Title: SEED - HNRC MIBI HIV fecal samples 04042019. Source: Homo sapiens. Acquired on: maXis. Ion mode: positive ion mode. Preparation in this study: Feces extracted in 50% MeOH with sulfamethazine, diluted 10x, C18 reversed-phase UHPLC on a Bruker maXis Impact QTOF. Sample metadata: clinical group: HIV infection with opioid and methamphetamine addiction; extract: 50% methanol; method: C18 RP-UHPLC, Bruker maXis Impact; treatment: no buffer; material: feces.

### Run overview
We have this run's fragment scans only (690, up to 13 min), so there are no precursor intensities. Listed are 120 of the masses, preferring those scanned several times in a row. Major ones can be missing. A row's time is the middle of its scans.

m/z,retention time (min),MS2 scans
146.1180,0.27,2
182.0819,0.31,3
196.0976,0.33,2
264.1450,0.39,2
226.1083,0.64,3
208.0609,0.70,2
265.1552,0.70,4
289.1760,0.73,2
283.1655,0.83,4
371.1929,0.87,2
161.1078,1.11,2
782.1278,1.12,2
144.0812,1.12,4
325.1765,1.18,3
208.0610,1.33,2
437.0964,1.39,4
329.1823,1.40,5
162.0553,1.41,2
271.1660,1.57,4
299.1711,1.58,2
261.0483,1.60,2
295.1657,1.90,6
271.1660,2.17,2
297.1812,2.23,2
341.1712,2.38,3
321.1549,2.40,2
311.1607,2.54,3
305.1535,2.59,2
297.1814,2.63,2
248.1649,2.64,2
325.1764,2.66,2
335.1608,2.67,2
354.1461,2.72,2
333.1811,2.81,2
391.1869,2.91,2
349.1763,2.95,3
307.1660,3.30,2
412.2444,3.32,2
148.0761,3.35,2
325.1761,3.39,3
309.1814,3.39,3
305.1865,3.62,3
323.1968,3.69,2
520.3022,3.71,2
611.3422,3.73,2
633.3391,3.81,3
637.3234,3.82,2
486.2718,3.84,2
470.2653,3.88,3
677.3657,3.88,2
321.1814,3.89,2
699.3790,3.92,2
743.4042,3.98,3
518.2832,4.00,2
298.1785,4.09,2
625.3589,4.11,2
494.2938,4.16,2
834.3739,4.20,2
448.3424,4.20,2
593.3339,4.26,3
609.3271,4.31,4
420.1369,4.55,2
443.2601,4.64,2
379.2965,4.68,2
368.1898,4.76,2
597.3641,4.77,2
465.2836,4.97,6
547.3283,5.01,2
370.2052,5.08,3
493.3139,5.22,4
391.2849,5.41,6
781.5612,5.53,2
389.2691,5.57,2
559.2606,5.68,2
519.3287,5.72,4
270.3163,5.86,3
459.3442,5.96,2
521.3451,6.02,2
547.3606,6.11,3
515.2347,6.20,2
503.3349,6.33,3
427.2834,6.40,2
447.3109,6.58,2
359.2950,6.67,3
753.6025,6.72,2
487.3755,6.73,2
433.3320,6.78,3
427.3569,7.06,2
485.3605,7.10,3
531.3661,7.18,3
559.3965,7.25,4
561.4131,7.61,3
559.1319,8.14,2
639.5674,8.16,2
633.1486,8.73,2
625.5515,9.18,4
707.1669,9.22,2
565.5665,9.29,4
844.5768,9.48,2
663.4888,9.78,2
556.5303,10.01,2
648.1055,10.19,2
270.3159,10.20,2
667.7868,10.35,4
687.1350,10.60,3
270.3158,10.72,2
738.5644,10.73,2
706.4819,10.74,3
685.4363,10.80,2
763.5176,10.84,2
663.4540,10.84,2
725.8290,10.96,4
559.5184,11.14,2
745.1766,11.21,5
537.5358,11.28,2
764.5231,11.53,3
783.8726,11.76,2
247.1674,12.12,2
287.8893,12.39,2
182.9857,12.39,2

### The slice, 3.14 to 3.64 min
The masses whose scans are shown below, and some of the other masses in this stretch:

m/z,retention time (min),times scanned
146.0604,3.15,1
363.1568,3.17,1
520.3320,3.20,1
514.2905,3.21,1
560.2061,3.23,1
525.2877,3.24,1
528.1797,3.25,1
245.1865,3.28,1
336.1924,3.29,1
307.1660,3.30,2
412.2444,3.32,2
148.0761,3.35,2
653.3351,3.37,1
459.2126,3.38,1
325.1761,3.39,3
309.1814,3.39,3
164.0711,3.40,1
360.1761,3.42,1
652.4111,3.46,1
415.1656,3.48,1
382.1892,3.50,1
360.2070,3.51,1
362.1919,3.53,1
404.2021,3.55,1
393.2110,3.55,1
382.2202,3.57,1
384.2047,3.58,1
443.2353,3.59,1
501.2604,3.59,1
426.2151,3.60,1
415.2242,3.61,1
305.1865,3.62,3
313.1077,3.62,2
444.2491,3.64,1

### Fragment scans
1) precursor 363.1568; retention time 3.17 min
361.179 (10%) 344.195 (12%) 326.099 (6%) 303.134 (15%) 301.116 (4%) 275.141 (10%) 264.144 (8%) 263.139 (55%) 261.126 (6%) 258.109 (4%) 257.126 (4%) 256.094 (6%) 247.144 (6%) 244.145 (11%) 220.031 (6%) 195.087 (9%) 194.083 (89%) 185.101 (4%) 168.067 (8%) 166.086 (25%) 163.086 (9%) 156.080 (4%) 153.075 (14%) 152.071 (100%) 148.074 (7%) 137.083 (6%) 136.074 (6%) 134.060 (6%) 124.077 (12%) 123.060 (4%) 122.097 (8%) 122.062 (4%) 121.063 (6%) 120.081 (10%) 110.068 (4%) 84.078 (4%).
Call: Likely formula C18H22N2O6 ([M+H]+, ion C18H23N2O6+). (p = 0.74).
Peaks:
303.134 C16H19N2O4+ (loss of C2H4O2)
275.141 C15H19N2O3+ (loss of C3H4O3)
263.139 C14H19N2O3+
247.144 C14H19N2O2+
166.086 C9H12NO2+
163.086 C9H11N2O+
156.080 C11H10N+
152.071 C8H10NO2+
134.060 C8H8NO+
122.097 C8H12N+
120.081 C8H10N+

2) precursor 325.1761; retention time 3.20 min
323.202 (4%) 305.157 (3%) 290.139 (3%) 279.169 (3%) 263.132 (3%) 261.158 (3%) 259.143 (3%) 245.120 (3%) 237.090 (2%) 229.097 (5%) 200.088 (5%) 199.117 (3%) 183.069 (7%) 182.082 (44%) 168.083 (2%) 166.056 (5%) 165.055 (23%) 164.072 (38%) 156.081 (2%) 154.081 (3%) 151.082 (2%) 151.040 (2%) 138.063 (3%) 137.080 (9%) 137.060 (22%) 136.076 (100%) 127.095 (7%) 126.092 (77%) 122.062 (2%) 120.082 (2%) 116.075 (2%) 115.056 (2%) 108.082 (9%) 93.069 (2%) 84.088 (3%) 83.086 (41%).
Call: Best ion formula, uncertain: C16H25N2O5+. (p = 0.58).
Peaks:
229.097 C13H13N2O2+
182.082 C9H12NO3+
165.055 C9H9O3+
164.072 C9H10NO2+
137.060 C8H9O2+
136.076 C8H10NO+
126.092 C7H12NO+
108.082 C7H10N+
83.086 C6H11+

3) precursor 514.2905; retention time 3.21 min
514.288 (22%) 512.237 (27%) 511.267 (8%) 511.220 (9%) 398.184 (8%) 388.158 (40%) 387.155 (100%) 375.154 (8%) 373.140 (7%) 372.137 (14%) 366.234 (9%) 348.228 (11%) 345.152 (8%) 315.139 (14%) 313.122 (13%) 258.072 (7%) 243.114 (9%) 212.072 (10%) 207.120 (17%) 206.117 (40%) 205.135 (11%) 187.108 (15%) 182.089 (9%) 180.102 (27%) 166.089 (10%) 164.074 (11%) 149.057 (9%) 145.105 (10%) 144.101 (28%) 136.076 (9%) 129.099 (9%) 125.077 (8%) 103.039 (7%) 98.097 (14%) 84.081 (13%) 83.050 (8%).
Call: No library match. No formula scored well. Small ions: 136.076 C8H10NO+, 103.039 C4H7O3+, 84.081 C5H10N+.

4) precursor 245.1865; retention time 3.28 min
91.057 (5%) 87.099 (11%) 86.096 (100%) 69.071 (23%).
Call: Likely formula C12H24N2O3 ([M+H]+, ion C12H25N2O3+). (p = 0.81). Class: Carboxylic acids and derivatives.
Peaks:
86.096 C5H12N+
69.071 C5H9+
Possible structures for C12H24N2O3 [M+H]+ (probability):
Leucylleucine, CC(C)CC(N)C(=O)NC(CC(C)C)C(=O)O: 0.27
H-Leu-Ile-OH, CCC(C)C(NC(=O)C(N)CC(C)C)C(=O)O: 0.08
H-Ile-Leu-OH, CCC(C)C(N)C(=O)NC(CC(C)C)C(=O)O: 0.06
something else: 0.59

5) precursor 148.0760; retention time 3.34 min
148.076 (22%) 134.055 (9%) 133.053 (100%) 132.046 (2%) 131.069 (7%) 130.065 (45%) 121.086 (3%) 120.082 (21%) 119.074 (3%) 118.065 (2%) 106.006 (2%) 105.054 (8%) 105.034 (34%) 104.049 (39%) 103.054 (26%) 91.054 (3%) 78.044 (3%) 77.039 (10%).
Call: Putatively 3-methyl-2-oxindole (C9H9NO, [M+H]+): CC1C(=O)Nc2ccccc21 The spectrum does not separate it from Cc1c(O)[nH]c2ccccc12. (Organoheterocyclic compounds > Indoles and derivatives).
Peaks:
148.076 C9H10NO+ (precursor)
133.053 C8H7NO+•
130.065 C9H8N+ (loss of H2O)
118.065 C8H8N+ (loss of CH2O)
105.034 C7H5O+ (loss of C2H5N)
104.049 C7H6N+ (loss of C2H4O)
103.054 C8H7+ (loss of CH3NO)
91.054 C7H7+ (loss of C2H3NO)
77.039 C6H5+ (loss of C3H5NO)

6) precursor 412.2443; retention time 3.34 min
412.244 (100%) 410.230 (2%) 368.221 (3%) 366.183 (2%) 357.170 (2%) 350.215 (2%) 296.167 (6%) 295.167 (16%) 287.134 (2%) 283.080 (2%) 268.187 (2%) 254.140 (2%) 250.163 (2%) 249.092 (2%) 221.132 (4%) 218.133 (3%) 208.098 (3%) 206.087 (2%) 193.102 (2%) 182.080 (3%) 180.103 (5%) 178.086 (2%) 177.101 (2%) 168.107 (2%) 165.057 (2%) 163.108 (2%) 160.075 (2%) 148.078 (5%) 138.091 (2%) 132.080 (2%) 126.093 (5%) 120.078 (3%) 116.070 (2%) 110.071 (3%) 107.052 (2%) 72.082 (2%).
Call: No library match. No formula scored well. Small ions: 163.108 C6H15N2O3+, 116.070 C5H10NO2+, 110.071 C5H8N3+.

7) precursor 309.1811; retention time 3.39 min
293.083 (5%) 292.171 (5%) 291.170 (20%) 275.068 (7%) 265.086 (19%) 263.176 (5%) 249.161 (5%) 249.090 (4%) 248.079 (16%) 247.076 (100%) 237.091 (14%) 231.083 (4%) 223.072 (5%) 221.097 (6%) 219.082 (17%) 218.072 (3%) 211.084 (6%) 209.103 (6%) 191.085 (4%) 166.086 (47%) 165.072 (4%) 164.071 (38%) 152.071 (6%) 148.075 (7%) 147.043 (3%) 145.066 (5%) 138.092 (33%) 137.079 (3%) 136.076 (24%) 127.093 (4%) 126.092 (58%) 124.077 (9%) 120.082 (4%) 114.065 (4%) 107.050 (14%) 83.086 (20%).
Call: Ion formula C16H25N2O4+; adduct and structure open. A better scan would help confirm this. (p = 0.93).
Peaks:
291.170 C16H23N2O3+ (loss of H2O)
263.176 C15H23N2O2+ (loss of CH2O2)
223.072 C10H11N2O4+ (loss of C6H14)
166.086 C9H12NO2+
164.071 C9H10NO2+
152.071 C8H10NO2+
148.075 C9H10NO+
145.066 C10H9O+
138.092 C8H12NO+
136.076 C8H10NO+
126.092 C7H12NO+
124.077 C7H10NO+
107.050 C7H7O+
83.086 C6H11+

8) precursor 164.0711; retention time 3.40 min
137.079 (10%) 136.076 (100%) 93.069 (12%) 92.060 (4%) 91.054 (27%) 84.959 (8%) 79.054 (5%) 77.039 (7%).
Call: Ion formula C9H10NO2+; adduct and structure open. (p = 1.00).
Peaks:
136.076 C8H10NO+ (loss of CO)
91.054 C7H7+ (loss of C2H3NO2)
79.054 C6H7+ (loss of C3H3NO2)
77.039 C6H5+ (loss of C3H5NO2)

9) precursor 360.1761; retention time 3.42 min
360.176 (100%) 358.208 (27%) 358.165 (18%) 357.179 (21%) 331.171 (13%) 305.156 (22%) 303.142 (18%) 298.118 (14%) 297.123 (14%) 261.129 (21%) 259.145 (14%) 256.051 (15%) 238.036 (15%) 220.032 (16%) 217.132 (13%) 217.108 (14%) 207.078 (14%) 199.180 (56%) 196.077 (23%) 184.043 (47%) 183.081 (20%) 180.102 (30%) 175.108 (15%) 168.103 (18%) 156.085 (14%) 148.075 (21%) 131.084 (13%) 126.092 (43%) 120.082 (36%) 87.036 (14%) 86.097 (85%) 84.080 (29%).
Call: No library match. No formula scored well. Small ions: 168.103 C9H14NO2+, 126.092 C7H12NO+, 86.097 C5H12N+, 84.080 C5H10N+.

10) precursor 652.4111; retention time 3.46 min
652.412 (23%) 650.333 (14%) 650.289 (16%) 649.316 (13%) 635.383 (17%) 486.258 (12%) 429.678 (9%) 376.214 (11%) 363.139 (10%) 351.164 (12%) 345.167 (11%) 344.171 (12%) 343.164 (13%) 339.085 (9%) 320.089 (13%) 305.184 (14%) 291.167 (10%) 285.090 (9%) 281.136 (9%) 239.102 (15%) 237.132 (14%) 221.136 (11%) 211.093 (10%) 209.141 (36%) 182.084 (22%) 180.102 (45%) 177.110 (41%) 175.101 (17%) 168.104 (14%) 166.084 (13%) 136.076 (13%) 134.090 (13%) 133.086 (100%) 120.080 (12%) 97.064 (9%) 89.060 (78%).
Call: Best ion formula, uncertain: C28H62NO15+. (p = 0.76). Class: Organooxygen compounds.
Peaks:
652.412 C28H62NO15+ (precursor)
351.164 C15H27O9+
344.171 C16H26NO7+
343.164 C16H25NO7+•
209.141 C12H19NO2+•
180.102 C10H14NO2+
133.086 C6H13O3+
89.060 C4H9O2+

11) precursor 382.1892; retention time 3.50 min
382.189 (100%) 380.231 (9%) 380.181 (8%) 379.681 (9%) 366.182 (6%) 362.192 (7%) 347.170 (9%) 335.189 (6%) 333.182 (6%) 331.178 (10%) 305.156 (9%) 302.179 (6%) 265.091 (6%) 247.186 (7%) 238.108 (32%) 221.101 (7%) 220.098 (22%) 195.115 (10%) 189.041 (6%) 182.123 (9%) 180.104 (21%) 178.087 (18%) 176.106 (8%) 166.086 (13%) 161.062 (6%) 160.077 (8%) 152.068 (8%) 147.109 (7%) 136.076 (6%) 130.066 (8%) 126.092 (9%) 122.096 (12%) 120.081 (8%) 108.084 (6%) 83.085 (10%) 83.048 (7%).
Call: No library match. No formula scored well. Small ions: 136.076 C8H10NO+, 130.066 C9H8N+, 126.092 C7H12NO+, 122.096 C8H12N+, 120.081 C8H10N+, 83.085 C6H11+.

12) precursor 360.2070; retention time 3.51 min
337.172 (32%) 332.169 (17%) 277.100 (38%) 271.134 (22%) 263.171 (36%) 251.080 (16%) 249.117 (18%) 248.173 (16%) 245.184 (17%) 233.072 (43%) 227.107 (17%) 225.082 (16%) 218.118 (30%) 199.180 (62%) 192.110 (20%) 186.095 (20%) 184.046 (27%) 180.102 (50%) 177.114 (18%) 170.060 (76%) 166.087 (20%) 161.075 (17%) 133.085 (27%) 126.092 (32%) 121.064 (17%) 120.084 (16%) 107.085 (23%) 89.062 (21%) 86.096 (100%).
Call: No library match. No formula scored well. Small ions: 166.087 C9H12NO2+, 107.085 C8H11+, 86.096 C5H12N+.

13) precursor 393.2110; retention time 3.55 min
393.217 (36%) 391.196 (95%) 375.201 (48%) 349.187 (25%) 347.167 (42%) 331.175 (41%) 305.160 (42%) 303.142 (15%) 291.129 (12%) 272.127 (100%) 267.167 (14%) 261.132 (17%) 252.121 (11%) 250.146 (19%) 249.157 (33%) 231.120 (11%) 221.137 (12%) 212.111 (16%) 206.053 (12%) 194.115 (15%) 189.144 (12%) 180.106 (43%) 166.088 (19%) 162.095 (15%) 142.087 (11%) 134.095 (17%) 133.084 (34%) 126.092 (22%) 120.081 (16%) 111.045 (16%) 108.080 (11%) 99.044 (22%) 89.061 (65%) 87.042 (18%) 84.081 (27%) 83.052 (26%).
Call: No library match. No formula scored well. Precursor loses H2O to 375.201. Small ions: 142.087 C7H12NO2+, 126.092 C7H12NO+, 120.081 C8H10N+, 99.044 C5H7O2+, 84.081 C5H10N+.

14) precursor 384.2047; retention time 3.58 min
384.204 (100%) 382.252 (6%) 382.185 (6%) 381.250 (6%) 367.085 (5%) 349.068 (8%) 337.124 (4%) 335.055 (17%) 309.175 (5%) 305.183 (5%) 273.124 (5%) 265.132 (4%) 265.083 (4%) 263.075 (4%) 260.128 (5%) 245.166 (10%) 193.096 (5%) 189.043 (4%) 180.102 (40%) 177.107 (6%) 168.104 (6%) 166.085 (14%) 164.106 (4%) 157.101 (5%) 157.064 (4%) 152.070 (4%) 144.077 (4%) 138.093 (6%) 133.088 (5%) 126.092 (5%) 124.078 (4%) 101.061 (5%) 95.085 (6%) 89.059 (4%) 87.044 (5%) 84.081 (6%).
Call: Best ion formula, uncertain: C23H27N3NaO+. A better scan would help confirm this.

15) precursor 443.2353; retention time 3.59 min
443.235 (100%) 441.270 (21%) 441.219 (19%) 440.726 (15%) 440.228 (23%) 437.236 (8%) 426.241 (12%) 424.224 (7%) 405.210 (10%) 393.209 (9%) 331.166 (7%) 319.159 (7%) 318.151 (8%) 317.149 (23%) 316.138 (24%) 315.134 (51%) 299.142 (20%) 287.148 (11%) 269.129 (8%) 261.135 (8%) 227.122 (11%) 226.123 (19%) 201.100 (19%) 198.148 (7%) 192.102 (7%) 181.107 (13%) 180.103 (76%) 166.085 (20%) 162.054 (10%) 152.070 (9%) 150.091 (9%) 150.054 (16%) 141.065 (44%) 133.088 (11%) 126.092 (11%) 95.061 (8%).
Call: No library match. No formula scored well. Small ions: 126.092 C7H12NO+, 95.061 C5H7N2+.

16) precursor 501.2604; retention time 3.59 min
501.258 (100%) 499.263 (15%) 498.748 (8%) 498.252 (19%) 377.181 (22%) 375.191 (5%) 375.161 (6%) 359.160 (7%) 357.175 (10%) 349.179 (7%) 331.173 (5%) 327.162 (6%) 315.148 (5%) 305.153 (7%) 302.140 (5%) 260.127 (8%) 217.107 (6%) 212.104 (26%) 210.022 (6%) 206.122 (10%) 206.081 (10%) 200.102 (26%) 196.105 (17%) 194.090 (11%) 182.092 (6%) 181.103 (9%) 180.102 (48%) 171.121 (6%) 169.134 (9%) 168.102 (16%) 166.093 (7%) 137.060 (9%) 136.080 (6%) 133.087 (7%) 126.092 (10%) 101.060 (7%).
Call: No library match. No formula scored well. Small ions: 133.087 C6H13O3+, 126.092 C7H12NO+, 101.060 C5H9O2+.

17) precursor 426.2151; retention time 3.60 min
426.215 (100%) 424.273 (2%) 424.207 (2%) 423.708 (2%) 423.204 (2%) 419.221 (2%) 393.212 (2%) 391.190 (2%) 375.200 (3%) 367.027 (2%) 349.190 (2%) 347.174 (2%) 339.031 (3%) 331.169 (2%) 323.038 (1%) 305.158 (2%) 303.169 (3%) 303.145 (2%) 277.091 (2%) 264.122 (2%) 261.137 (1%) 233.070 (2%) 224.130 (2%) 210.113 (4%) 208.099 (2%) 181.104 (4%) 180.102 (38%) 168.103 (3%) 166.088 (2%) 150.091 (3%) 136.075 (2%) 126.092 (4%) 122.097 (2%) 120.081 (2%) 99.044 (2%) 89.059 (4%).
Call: Best ion formula, uncertain: C22H28N5O4+. A better scan would help confirm this. (p = 0.73).
Peaks:
426.215 C22H28N5O4+ (precursor)
347.174 C17H23N4O4+ (loss of C5H5N)
303.145 C15H19N4O3+
210.113 C11H16NO3+
180.102 C10H14NO2+
168.103 C9H14NO2+
150.091 C9H12NO+
136.075 C8H10NO+
126.092 C7H12NO+
122.097 C8H12N+
120.081 C8H10N+
99.044 C5H7O2+

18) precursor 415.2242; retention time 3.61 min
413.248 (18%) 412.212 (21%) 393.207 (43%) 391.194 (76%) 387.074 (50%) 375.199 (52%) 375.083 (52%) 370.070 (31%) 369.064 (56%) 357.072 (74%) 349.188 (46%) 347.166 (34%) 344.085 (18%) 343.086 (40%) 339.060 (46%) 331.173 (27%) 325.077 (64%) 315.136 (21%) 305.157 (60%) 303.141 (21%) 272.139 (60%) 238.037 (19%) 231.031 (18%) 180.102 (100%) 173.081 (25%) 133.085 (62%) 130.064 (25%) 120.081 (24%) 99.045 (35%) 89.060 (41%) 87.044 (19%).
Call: Best ion formula, uncertain: C23H31N2O5+. A better scan would help confirm this. Some main peaks are unassigned, so the spectrum may be mixed.

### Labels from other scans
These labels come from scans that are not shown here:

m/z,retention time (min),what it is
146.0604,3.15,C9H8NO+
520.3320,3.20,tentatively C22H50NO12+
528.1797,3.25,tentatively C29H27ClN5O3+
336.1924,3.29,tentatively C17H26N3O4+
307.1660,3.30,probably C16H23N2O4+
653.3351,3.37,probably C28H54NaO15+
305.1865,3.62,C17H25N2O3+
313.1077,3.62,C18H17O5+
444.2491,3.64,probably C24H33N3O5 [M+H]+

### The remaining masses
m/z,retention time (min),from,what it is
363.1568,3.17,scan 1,probably C18H22N2O6 [M+H]+
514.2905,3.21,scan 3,unknown
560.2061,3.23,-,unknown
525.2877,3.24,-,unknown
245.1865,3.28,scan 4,probably C12H24N2O3 [M+H]+
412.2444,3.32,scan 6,unknown
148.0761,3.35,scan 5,"putatively 3-methyl-2-oxindole or an isomer, C9H9NO [M+H]+"
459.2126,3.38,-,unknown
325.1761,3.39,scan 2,tentatively C16H25N2O5+
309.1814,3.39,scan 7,probably C16H25N2O4+
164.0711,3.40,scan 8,C9H10NO2+
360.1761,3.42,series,"likely an ethoxylated polymer, in a series 44.026 Da apart in neutral mass"
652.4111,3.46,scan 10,tentatively C28H62NO15+
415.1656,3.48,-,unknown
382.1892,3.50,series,"likely an ethoxylated polymer, in a series 44.026 Da apart in neutral mass"
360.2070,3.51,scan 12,unknown
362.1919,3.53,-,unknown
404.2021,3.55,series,"likely an ethoxylated polymer, in a series 44.026 Da apart in neutral mass"
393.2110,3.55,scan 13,unknown
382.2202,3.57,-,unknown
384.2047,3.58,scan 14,tentatively C23H27N3NaO+
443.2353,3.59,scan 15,unknown
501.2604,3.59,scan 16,unknown
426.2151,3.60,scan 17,tentatively C22H28N5O4+
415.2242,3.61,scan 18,tentatively C23H31N2O5+ (the spectrum may be mixed)